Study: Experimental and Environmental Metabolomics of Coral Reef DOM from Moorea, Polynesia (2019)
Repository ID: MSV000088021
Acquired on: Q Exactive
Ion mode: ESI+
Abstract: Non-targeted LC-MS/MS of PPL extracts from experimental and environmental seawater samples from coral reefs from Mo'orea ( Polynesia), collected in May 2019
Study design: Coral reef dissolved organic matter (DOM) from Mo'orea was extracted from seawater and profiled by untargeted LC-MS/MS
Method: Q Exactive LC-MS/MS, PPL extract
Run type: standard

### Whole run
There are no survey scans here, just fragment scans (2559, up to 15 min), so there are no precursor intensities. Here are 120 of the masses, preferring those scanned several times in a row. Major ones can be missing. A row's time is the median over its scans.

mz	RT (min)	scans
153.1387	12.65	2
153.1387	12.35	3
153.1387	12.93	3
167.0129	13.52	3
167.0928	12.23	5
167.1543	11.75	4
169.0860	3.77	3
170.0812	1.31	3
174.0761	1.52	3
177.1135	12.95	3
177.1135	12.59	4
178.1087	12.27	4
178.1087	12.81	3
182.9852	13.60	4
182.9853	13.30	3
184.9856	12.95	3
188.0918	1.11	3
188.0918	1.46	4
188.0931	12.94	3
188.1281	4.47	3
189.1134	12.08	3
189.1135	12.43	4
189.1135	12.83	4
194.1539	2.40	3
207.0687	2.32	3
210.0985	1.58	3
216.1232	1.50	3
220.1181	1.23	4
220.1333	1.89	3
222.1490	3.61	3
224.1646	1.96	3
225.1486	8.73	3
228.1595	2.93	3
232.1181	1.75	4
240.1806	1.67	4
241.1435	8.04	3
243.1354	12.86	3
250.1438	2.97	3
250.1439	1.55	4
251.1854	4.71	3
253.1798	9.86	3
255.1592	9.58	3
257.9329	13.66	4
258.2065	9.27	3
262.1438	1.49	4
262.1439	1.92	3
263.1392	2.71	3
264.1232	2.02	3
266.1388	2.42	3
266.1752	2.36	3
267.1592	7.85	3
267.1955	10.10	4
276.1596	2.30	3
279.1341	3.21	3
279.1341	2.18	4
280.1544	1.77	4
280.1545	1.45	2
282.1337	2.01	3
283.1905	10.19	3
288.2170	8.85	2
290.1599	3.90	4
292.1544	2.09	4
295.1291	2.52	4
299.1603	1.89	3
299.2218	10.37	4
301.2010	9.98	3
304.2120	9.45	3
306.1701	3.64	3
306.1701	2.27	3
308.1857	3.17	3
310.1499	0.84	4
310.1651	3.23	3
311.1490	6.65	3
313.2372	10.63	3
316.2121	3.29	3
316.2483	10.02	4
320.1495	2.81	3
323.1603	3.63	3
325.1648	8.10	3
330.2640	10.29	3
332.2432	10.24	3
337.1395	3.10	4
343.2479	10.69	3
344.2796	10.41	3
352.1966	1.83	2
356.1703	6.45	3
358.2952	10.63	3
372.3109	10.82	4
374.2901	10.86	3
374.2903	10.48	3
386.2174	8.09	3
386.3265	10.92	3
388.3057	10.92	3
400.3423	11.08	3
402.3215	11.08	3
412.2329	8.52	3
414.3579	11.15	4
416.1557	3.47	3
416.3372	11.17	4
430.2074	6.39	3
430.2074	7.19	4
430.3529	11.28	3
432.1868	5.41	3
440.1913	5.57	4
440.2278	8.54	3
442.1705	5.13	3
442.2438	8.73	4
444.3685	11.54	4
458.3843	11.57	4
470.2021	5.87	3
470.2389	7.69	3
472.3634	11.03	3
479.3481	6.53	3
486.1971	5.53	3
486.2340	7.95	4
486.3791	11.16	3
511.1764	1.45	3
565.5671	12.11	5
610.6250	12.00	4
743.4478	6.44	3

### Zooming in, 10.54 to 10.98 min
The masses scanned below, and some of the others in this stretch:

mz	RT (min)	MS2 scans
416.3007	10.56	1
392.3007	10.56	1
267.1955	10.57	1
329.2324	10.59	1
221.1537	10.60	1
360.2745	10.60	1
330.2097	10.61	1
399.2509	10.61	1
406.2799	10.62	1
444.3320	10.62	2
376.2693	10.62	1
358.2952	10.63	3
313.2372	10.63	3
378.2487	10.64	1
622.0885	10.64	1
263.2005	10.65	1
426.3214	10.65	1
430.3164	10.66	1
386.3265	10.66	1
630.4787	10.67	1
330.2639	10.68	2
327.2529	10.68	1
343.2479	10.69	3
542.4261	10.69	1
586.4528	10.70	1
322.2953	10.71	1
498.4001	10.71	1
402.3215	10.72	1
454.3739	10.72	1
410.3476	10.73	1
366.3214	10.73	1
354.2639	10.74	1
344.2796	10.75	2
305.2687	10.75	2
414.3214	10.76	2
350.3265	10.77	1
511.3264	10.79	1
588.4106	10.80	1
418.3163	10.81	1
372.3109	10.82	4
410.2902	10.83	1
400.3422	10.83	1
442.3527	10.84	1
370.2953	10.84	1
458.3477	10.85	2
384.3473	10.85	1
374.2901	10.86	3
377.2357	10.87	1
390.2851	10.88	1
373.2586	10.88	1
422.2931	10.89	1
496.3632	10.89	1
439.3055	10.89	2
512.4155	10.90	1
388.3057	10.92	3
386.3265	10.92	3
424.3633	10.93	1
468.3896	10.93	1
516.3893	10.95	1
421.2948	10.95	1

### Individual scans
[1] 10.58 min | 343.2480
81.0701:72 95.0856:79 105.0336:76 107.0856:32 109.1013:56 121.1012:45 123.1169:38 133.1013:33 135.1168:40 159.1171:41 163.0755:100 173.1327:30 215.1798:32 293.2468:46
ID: Likely formula C19H34O5 ([M+H]+, ion C19H35O5+). Estimated probability 0.84.
Peak assignments: 81.0701 C6H9+; 95.0856 C7H11+; 105.0336 C7H5O+; 107.0856 C8H11+; 109.1013 C8H13+; 121.1012 C9H13+; 123.1169 C9H15+; 133.1013 C10H13+; 135.1168 C10H15+; 159.1171 C12H15+; 163.0755 C10H11O2+; 173.1327 C13H17+; 215.1798 C16H23+

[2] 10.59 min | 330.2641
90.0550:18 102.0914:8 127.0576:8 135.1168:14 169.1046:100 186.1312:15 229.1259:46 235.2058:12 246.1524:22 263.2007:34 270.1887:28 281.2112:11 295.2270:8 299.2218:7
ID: Ion formula probably C18H36NO4+. Much of the strong signal is not assigned to this ion.

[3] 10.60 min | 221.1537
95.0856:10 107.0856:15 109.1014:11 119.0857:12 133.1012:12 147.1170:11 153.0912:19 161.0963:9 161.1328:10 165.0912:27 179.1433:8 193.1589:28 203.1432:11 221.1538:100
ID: Composition C14H21O2+; not identified further. Estimated probability 1.00.
Peak assignments: 95.0856 C7H11+ (loss of C7H10O2); 107.0856 C8H11+ (loss of C6H10O2); 109.1014 C8H13+ (loss of C6H8O2); 119.0857 C9H11+ (loss of C5H10O2); 133.1012 C10H13+ (loss of C4H8O2); 147.1170 C11H15+ (loss of C3H6O2); 153.0912 C9H13O2+ (loss of C5H8); 161.0963 C11H13O+ (loss of C3H8O); 161.1328 C12H17+ (loss of C2H4O2); 165.0912 C10H13O2+ (loss of C4H8); 179.1433 C12H19O+ (loss of C2H2O); 193.1589 C13H21O+ (loss of CO); 203.1432 C14H19O+ (loss of H2O); 221.1538 precursor

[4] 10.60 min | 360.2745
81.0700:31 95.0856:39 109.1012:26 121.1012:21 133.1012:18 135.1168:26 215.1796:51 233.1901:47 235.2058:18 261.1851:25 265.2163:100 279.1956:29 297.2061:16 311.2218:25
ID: Composition C19H38NO5+; not identified further. Estimated probability 0.99.
Peak assignments: 81.0700 C6H9+; 95.0856 C7H11+; 109.1012 C8H13+; 121.1012 C9H13+; 133.1012 C10H13+; 135.1168 C10H15+; 215.1796 C16H23+; 233.1901 C16H25O+; 235.2058 C16H27O+; 261.1851 C17H25O2+; 265.2163 C17H29O2+; 279.1956 C17H27O3+; 297.2061 C17H29O4+; 311.2218 C18H31O4+

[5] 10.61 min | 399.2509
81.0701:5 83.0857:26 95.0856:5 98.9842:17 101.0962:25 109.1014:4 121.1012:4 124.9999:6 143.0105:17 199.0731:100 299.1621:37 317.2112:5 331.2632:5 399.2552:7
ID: [M+H]+ of C18H39O7P. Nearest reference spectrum Tri(butoxyethyl)phosphate, CCCCOCCOP(=O)(OCCOCCCC)OCCOCCCC; the fit is partial, so an isomer is as likely. Class: Organic phosphoric acids and derivatives.
Peak assignments: 83.0857 C6H11+; 98.9842 H4O4P+; 101.0962 C6H13O+; 124.9999 C2H6O4P+; 143.0105 C2H8O5P+; 199.0731 C6H16O5P+; 299.1621 C12H28O6P+ (loss of C6H12O); 399.2552 precursor

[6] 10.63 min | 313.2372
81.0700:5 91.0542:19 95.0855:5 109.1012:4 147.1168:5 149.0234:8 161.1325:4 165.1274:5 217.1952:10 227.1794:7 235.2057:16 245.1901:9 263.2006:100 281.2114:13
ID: Tentatively the lipid FA 17:2;O2 methyl ester (C18H32O4, [M+H]+). Estimated probability 0.54.
Peak assignments: 81.0700 C6H9+; 91.0542 C7H7+; 95.0855 C7H11+; 109.1012 C8H13+; 147.1168 C11H15+; 161.1325 C12H17+; 165.1274 C11H17O+ (loss of C7H16O3); 217.1952 C16H25+; 227.1794 C17H23+; 235.2057 C16H27O+ (loss of C2H6O3); 245.1901 C17H25O+; 263.2006 C17H27O2+; 281.2114 C17H29O3+ (loss of CH4O)

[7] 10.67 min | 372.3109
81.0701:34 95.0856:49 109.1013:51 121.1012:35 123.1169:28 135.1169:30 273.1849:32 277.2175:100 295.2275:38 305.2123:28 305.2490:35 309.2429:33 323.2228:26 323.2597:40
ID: Likely formula C21H38O4 ([M+NH4]+, ion C21H42NO4+). Estimated probability 0.98.
Peak assignments: 81.0701 C6H9+; 95.0856 C7H11+; 109.1013 C8H13+; 121.1012 C9H13+; 123.1169 C9H15+; 135.1169 C10H15+; 295.2275 C18H31O3+; 309.2429 C19H33O3+

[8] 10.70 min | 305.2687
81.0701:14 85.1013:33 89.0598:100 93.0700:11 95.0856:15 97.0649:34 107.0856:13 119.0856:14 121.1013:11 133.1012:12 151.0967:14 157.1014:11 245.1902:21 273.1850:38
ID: Tentatively 2-[2-(2-undecoxyethoxy)ethoxy]ethanol, CCCCCCCCCCCOCCOCCOCCO or a related isomer (C17H36O4, [M+H]+). Estimated probability 0.50. Likely class: Organooxygen compounds.
Peak assignments: 81.0701 C6H9+; 85.1013 C6H13+; 93.0700 C7H9+; 95.0856 C7H11+; 97.0649 C6H9O+; 107.0856 C8H11+; 119.0856 C9H11+; 121.1013 C9H13+; 133.1012 C10H13+; 151.0967 C6H15O4+ (loss of C11H22)
Possible structures for C17H36O4 [M+H]+ (probability): 2-[2-(2-undecoxyethoxy)ethoxy]ethanol, CCCCCCCCCCCOCCOCCOCCO (27%); something else (73%)

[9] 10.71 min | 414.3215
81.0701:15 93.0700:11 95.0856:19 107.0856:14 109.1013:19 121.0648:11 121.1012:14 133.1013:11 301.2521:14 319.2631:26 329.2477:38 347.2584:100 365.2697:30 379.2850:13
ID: Composition C23H44NO5+; not identified further. Estimated probability 1.00.
Peak assignments: 81.0701 C6H9+; 93.0700 C7H9+; 95.0856 C7H11+; 107.0856 C8H11+; 109.1013 C8H13+; 121.0648 C8H9O+; 121.1012 C9H13+; 133.1013 C10H13+; 301.2521 C21H33O+; 319.2631 C21H35O2+; 329.2477 C22H33O2+; 347.2584 C22H35O3+; 365.2697 C22H37O4+; 379.2850 C23H39O4+ (loss of H2O + NH3)

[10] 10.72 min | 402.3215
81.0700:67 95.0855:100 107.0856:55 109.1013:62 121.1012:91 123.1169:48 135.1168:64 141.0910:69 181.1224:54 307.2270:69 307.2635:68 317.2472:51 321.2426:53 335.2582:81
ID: Likely formula C22H40O5 ([M+NH4]+, ion C22H44NO5+). Estimated probability 0.87.
Peak assignments: 81.0700 C6H9+; 95.0855 C7H11+; 107.0856 C8H11+; 109.1013 C8H13+; 121.1012 C9H13+; 123.1169 C9H15+; 135.1168 C10H15+; 141.0910 C8H13O2+; 181.1224 C11H17O2+; 307.2270 C19H31O3+; 307.2635 C20H35O2+; 317.2472 C21H33O2+; 321.2426 C20H33O3+; 335.2582 C21H35O3+

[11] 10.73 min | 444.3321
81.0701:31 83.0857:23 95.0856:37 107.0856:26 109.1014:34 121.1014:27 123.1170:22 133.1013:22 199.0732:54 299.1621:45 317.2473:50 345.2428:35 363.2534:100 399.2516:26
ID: Likely formula C24H42O6 ([M+NH4]+, ion C24H46NO6+). Estimated probability 0.96.
Peak assignments: 81.0701 C6H9+; 83.0857 C6H11+; 95.0856 C7H11+; 107.0856 C8H11+; 109.1014 C8H13+; 121.1014 C9H13+; 123.1170 C9H15+; 133.1013 C10H13+; 317.2473 C21H33O2+; 345.2428 C22H33O3+; 363.2534 C22H35O4+

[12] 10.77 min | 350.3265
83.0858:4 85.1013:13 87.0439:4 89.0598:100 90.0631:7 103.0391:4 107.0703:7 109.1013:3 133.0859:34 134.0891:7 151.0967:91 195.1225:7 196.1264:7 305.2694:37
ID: Tentatively 2-[2-(2-tridecoxyethoxy)ethoxy]ethanol, CCCCCCCCCCCCCOCCOCCOCCO or a related isomer (C19H40O4, [M+NH4]+). Estimated probability 0.57. Likely class: Organooxygen compounds.
Peak assignments: 83.0858 C6H11+; 85.1013 C6H13+; 87.0439 C4H7O2+; 103.0391 C4H7O3+; 107.0703 C4H11O3+; 151.0967 C6H15O4+ (loss of C13H29N); 305.2694 C17H37O4+ (loss of C2H7N)

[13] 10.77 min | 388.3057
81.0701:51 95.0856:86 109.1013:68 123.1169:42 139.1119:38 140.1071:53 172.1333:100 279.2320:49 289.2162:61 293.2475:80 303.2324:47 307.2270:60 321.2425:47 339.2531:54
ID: Composition C21H42NO5+; not identified further. Estimated probability 1.00.
Peak assignments: 81.0701 C6H9+; 95.0856 C7H11+; 109.1013 C8H13+; 123.1169 C9H15+; 139.1119 C9H15O+; 172.1333 C9H18NO2+; 279.2320 C18H31O2+; 289.2162 C19H29O2+; 293.2475 C19H33O2+; 303.2324 C20H31O2+; 307.2270 C19H31O3+; 321.2425 C20H33O3+; 339.2531 C20H35O4+

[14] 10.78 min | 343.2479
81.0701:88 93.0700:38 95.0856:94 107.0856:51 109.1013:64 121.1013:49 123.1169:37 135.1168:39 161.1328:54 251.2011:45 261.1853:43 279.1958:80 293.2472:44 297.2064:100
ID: Composition C19H35O5+; not identified further. Estimated probability 1.00.
Peak assignments: 81.0701 C6H9+; 93.0700 C7H9+; 95.0856 C7H11+; 107.0856 C8H11+; 109.1013 C8H13+; 121.1013 C9H13+; 123.1169 C9H15+; 135.1168 C10H15+; 161.1328 C12H17+; 251.2011 C16H27O2+ (loss of C3H8O3); 261.1853 C17H25O2+; 279.1958 C17H27O3+; 297.2064 C17H29O4+ (loss of C2H6O)

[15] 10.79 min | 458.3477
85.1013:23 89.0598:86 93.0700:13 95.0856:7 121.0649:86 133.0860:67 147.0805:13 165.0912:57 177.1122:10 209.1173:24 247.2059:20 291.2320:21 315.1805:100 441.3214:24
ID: Likely formula C25H44O6 ([M+NH4]+, ion C25H48NO6+). Estimated probability 0.98. Likely class: Benzene and substituted derivatives.
Peak assignments: 85.1013 C6H13+; 93.0700 C7H9+; 95.0856 C7H11+; 121.0649 C8H9O+; 147.0805 C10H11O+; 165.0912 C10H13O2+; 209.1173 C12H17O3+; 247.2059 C17H27O+; 315.1805 C16H27O6+ (loss of C9H21N); 441.3214 C25H45O6+ (loss of NH3)
Possible structures for C25H44O6 [M+NH4]+ (probability): CCCCCCC(C)(C)c1ccc(OCCOCCOCCOCCOCCO)cc1 (28%); CCCCCCCCCc1ccc(OCCOCCOCCOCCOCCO)cc1 (14%); something else (58%)

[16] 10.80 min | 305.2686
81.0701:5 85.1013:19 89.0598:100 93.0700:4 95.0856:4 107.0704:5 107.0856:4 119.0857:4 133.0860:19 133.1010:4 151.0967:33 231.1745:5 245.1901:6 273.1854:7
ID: Tentatively 2-[2-(2-undecoxyethoxy)ethoxy]ethanol, CCCCCCCCCCCOCCOCCOCCO or a related isomer (C17H36O4, [M+H]+). Estimated probability 0.68. Likely class: Organooxygen compounds.
Peak assignments: 81.0701 C6H9+; 85.1013 C6H13+; 93.0700 C7H9+; 95.0856 C7H11+; 107.0704 C4H11O3+ (loss of C13H26O); 107.0856 C8H11+; 119.0857 C9H11+; 133.1010 C10H13+; 151.0967 C6H15O4+ (loss of C11H22)

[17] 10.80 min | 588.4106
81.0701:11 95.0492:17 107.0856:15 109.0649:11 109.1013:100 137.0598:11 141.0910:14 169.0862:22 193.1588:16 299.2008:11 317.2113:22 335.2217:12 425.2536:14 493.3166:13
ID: Likely formula C31H54O9 ([M+NH4]+, ion C31H58NO9+). Estimated probability 0.90.
Peak assignments: 81.0701 C6H9+; 95.0492 C6H7O+; 107.0856 C8H11+; 109.0649 C7H9O+; 109.1013 C8H13+; 137.0598 C8H9O2+; 141.0910 C8H13O2+; 169.0862 C9H13O3+; 193.1588 C13H21O+; 299.2008 C20H27O2+; 317.2113 C20H29O3+; 493.3166 C28H45O7+

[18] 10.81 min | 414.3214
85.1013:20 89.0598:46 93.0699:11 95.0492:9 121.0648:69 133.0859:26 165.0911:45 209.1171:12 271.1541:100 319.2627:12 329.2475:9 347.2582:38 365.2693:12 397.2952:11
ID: Likely formula C23H40O5 ([M+NH4]+, ion C23H44NO5+). Estimated probability 0.96.
Peak assignments: 85.1013 C6H13+; 93.0699 C7H9+; 95.0492 C6H7O+; 121.0648 C8H9O+; 165.0911 C10H13O2+; 209.1171 C12H17O3+; 271.1541 C14H23O5+ (loss of C9H21N); 319.2627 C21H35O2+; 329.2475 C22H33O2+; 347.2582 C22H35O3+; 365.2693 C22H37O4+; 397.2952 C23H41O5+ (loss of NH3)

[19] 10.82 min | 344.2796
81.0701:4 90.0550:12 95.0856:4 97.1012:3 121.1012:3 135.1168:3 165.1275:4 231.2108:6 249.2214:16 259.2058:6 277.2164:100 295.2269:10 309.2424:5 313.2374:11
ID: Composition C19H38NO4+; not identified further. Estimated probability 1.00.
Peak assignments: 95.0856 C7H11+; 231.2108 C17H27+; 249.2214 C17H29O+; 259.2058 C18H27O+; 277.2164 C18H29O2+; 295.2269 C18H31O3+; 309.2424 C19H33O3+ (loss of H2O + NH3); 313.2374 C18H33O4+ (loss of CH5N)

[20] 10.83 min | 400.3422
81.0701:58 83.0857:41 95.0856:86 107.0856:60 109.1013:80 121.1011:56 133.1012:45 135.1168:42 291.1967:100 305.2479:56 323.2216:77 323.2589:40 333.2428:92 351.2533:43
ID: Likely formula C23H42O4 ([M+NH4]+, ion C23H46NO4+). Estimated probability 0.87.
Peak assignments: 81.0701 C6H9+; 83.0857 C6H11+; 95.0856 C7H11+; 107.0856 C8H11+; 109.1013 C8H13+; 121.1011 C9H13+; 133.1012 C10H13+; 135.1168 C10H15+; 305.2479 C20H33O2+; 323.2589 C20H35O3+

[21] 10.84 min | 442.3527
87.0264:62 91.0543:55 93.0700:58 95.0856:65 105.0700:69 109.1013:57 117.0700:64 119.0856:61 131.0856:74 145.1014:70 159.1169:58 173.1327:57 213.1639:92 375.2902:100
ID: Ion formula probably C25H48NO5+. Estimated probability 0.56.
Peak assignments: 91.0543 C7H7+; 93.0700 C7H9+; 95.0856 C7H11+; 105.0700 C8H9+; 109.1013 C8H13+; 117.0700 C9H9+; 119.0856 C9H11+; 131.0856 C10H11+; 145.1014 C11H13+; 159.1169 C12H15+; 173.1327 C13H17+; 213.1639 C16H21+; 375.2902 C24H39O3+

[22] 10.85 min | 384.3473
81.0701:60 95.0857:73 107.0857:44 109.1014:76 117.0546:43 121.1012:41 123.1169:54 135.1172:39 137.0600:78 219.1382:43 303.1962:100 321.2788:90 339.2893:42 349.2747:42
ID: Ion formula probably C23H46NO3+. A better scan would help confirm this. Estimated probability 0.80.
Peak assignments: 81.0701 C6H9+; 95.0857 C7H11+; 107.0857 C8H11+; 109.1014 C8H13+; 117.0546 C5H9O3+; 121.1012 C9H13+; 123.1169 C9H15+; 135.1172 C10H15+; 137.0600 C8H9O2+; 321.2788 C21H37O2+; 339.2893 C21H39O3+ (loss of C2H7N)

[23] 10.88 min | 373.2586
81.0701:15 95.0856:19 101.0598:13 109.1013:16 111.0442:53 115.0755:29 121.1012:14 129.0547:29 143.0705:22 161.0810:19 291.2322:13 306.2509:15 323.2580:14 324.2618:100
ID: Likely formula C20H36O6 ([M+H]+, ion C20H37O6+). Estimated probability 0.90. Likely class: Fatty Acyls. A better scan would help confirm this.
Peak assignments: 81.0701 C6H9+; 95.0856 C7H11+; 101.0598 C5H9O2+; 109.1013 C8H13+; 111.0442 C6H7O2+; 115.0755 C6H11O2+; 121.1012 C9H13+; 129.0547 C6H9O3+; 143.0705 C7H11O3+; 161.0810 C7H13O4+; 291.2322 C19H31O2+

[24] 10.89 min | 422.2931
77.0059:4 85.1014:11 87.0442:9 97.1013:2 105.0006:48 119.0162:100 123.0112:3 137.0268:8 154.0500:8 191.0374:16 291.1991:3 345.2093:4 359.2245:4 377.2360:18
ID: Mass differences fit C2H7N to 377.2360. Fragments with one fitting formula: 154.0500 C7H8NO3+, 87.0442 C4H7O2+, 85.1014 C6H13+. Tentative formulas, best first: C21H44NO5S+, score 0.48.

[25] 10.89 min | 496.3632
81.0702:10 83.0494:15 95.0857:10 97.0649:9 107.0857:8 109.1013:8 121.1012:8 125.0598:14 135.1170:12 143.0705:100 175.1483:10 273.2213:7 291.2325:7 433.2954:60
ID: Composition C28H50NO6+; not identified further. Estimated probability 1.00.
Peak assignments: 81.0702 C6H9+; 83.0494 C5H7O+; 95.0857 C7H11+; 97.0649 C6H9O+; 107.0857 C8H11+; 109.1013 C8H13+; 121.1012 C9H13+; 125.0598 C7H9O2+; 135.1170 C10H15+; 143.0705 C7H11O3+; 175.1483 C13H19+; 273.2213 C19H29O+; 291.2325 C19H31O2+; 433.2954 C26H41O5+

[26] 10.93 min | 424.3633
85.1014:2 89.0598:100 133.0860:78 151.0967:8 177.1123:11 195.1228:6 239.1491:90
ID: Likely Laureth-5, CCCCCCCCCCCCOCCOCCOCCOCCOCCO or a close isomer (C22H46O6, [M+NH4]+). Estimated probability 0.79. Likely class: Organooxygen compounds.
Peak assignments: 151.0967 C6H15O4+; 195.1228 C8H19O5+; 239.1491 C10H23O6+ (loss of C12H27N)

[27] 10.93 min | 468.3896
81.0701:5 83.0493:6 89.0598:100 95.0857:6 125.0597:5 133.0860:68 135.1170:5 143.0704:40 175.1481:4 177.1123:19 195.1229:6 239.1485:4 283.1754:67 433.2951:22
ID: Likely formula C24H50O7 ([M+NH4]+, ion C24H54NO7+). Estimated probability 0.80. Likely class: Organooxygen compounds.
Peak assignments: 81.0701 C6H9+; 83.0493 C5H7O+; 95.0857 C7H11+; 125.0597 C7H9O2+; 135.1170 C10H15+; 143.0704 C7H11O3+; 175.1481 C13H19+; 195.1229 C8H19O5+; 239.1485 C10H23O6+; 283.1754 C12H27O7+ (loss of C12H27N)
Possible structures for C24H50O7 [M+NH4]+ (probability): Hexaethylene glycol monododecyl ether, CCCCCCCCCCCCOCCOCCOCCOCCOCCOCCO (38%); CCCCCCCCCCC(C)OCCOCCOCCOCCOCCOCCO (in silico) (5%); something else (57%)

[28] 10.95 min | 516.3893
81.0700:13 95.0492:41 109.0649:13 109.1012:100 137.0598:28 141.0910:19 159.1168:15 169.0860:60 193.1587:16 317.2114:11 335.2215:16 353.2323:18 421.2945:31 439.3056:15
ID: Likely formula C28H50O7 ([M+NH4]+, ion C28H54NO7+). A better scan would help confirm this. Estimated probability 0.76.
Peak assignments: 81.0700 C6H9+; 95.0492 C6H7O+; 109.0649 C7H9O+; 109.1012 C8H13+; 137.0598 C8H9O2+; 141.0910 C8H13O2+; 159.1168 C12H15+; 169.0860 C9H13O3+; 193.1587 C13H21O+; 421.2945 C25H41O5+; 439.3056 C25H43O6+

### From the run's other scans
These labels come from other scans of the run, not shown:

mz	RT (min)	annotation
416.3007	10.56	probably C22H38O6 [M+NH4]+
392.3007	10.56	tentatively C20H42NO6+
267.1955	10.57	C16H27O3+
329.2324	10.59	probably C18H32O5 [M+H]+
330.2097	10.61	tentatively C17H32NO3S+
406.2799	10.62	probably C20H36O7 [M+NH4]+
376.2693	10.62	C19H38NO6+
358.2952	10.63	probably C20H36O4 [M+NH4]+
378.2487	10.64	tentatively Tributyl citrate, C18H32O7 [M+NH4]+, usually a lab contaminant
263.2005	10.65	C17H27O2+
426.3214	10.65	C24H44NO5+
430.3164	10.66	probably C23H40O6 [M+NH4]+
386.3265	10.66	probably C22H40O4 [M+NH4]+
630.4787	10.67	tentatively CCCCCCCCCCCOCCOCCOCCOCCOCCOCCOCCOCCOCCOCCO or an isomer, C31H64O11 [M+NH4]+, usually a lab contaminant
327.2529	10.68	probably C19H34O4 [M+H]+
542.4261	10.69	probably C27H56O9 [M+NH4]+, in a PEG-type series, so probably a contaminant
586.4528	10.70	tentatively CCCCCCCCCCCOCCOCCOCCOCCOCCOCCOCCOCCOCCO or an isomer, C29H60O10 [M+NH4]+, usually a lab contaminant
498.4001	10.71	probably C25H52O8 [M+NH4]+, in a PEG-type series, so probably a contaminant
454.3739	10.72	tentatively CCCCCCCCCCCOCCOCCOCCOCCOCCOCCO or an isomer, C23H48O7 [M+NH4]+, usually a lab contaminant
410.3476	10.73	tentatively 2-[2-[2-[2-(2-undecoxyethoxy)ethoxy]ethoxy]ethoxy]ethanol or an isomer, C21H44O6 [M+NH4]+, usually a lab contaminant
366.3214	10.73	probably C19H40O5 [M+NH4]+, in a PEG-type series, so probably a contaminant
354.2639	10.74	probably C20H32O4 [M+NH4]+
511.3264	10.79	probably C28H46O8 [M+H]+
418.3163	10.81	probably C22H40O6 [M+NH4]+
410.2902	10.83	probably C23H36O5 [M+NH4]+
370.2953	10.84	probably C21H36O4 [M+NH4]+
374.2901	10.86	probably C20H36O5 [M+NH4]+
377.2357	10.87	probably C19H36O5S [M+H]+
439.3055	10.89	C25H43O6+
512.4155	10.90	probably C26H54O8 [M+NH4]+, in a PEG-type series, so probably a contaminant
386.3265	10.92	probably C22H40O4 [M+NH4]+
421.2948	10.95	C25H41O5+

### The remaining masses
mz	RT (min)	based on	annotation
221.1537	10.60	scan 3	C14H21O2+
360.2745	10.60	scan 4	C19H38NO5+, in a PEG-type series, so probably a contaminant
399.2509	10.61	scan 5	tentatively Tri(butoxyethyl)phosphate or an isomer, C18H39O7P [M+H]+, usually a lab contaminant
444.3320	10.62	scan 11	probably C24H42O6 [M+NH4]+, in a PEG-type series, so probably a contaminant
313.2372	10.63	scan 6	tentatively FA 17:2;O2 methyl ester, C18H32O4 [M+H]+
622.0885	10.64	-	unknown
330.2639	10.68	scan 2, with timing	probably [M+NH4]+ of the molecule that gives 313.2372 (tentatively FA 17:2;O2 methyl ester)
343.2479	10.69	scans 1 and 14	probably C19H34O5 [M+H]+
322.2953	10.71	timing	probably [M+NH4]+ of the molecule that gives 305.2687 (tentatively 2-[2-(2-undecoxyethoxy)ethoxy]ethanol or an isomer), usually a lab contaminant
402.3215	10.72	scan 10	probably C22H40O5 [M+NH4]+
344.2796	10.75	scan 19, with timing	probably [M+NH4]+ of the molecule that gives 327.2529 (C19H34O4)
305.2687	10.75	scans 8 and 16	tentatively 2-[2-(2-undecoxyethoxy)ethoxy]ethanol or an isomer, C17H36O4 [M+H]+, usually a lab contaminant
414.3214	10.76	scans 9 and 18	probably C23H40O5 [M+NH4]+
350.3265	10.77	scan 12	tentatively 2-[2-(2-tridecoxyethoxy)ethoxy]ethanol or an isomer, C19H40O4 [M+NH4]+, usually a lab contaminant
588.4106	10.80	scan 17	probably C31H54O9 [M+NH4]+
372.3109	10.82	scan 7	probably C21H38O4 [M+NH4]+
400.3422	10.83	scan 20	probably C23H42O4 [M+NH4]+
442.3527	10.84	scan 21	tentatively C25H48NO5+
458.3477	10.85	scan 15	probably C25H44O6 [M+NH4]+
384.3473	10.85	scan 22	tentatively C23H46NO3+
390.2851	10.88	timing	probably [M+NH4]+ of the molecule that gives 373.2586 (C20H36O6)
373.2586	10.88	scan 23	probably C20H36O6 [M+H]+
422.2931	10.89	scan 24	unknown
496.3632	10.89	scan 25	C28H50NO6+
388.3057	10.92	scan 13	C21H42NO5+
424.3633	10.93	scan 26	likely Laureth-5 or an isomer, C22H46O6 [M+NH4]+, usually a lab contaminant
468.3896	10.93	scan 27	probably C24H50O7 [M+NH4]+, in a PEG-type series, so probably a contaminant
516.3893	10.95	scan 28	probably C28H50O7 [M+NH4]+

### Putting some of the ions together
- At 10.63 min, 2 masses probably come from one molecule, tentatively FA 17:2;O2 methyl ester (C18H32O4): 313.2372 [M+H]+ and 330.2639 [M+NH4]+.
- At 10.68 min, 2 masses probably come from one molecule, C19H34O4: 327.2529 [M+H]+ and 344.2796 [M+NH4]+.
- At 10.75 min, 2 masses probably come from one molecule, tentatively 2-[2-(2-undecoxyethoxy)ethoxy]ethanol or an isomer (C17H36O4), usually a lab contaminant: 305.2687 [M+H]+ and 322.2953 [M+NH4]+.
- At 10.88 min, 2 masses probably come from one molecule, C20H36O6: 373.2586 [M+H]+ and 390.2851 [M+NH4]+.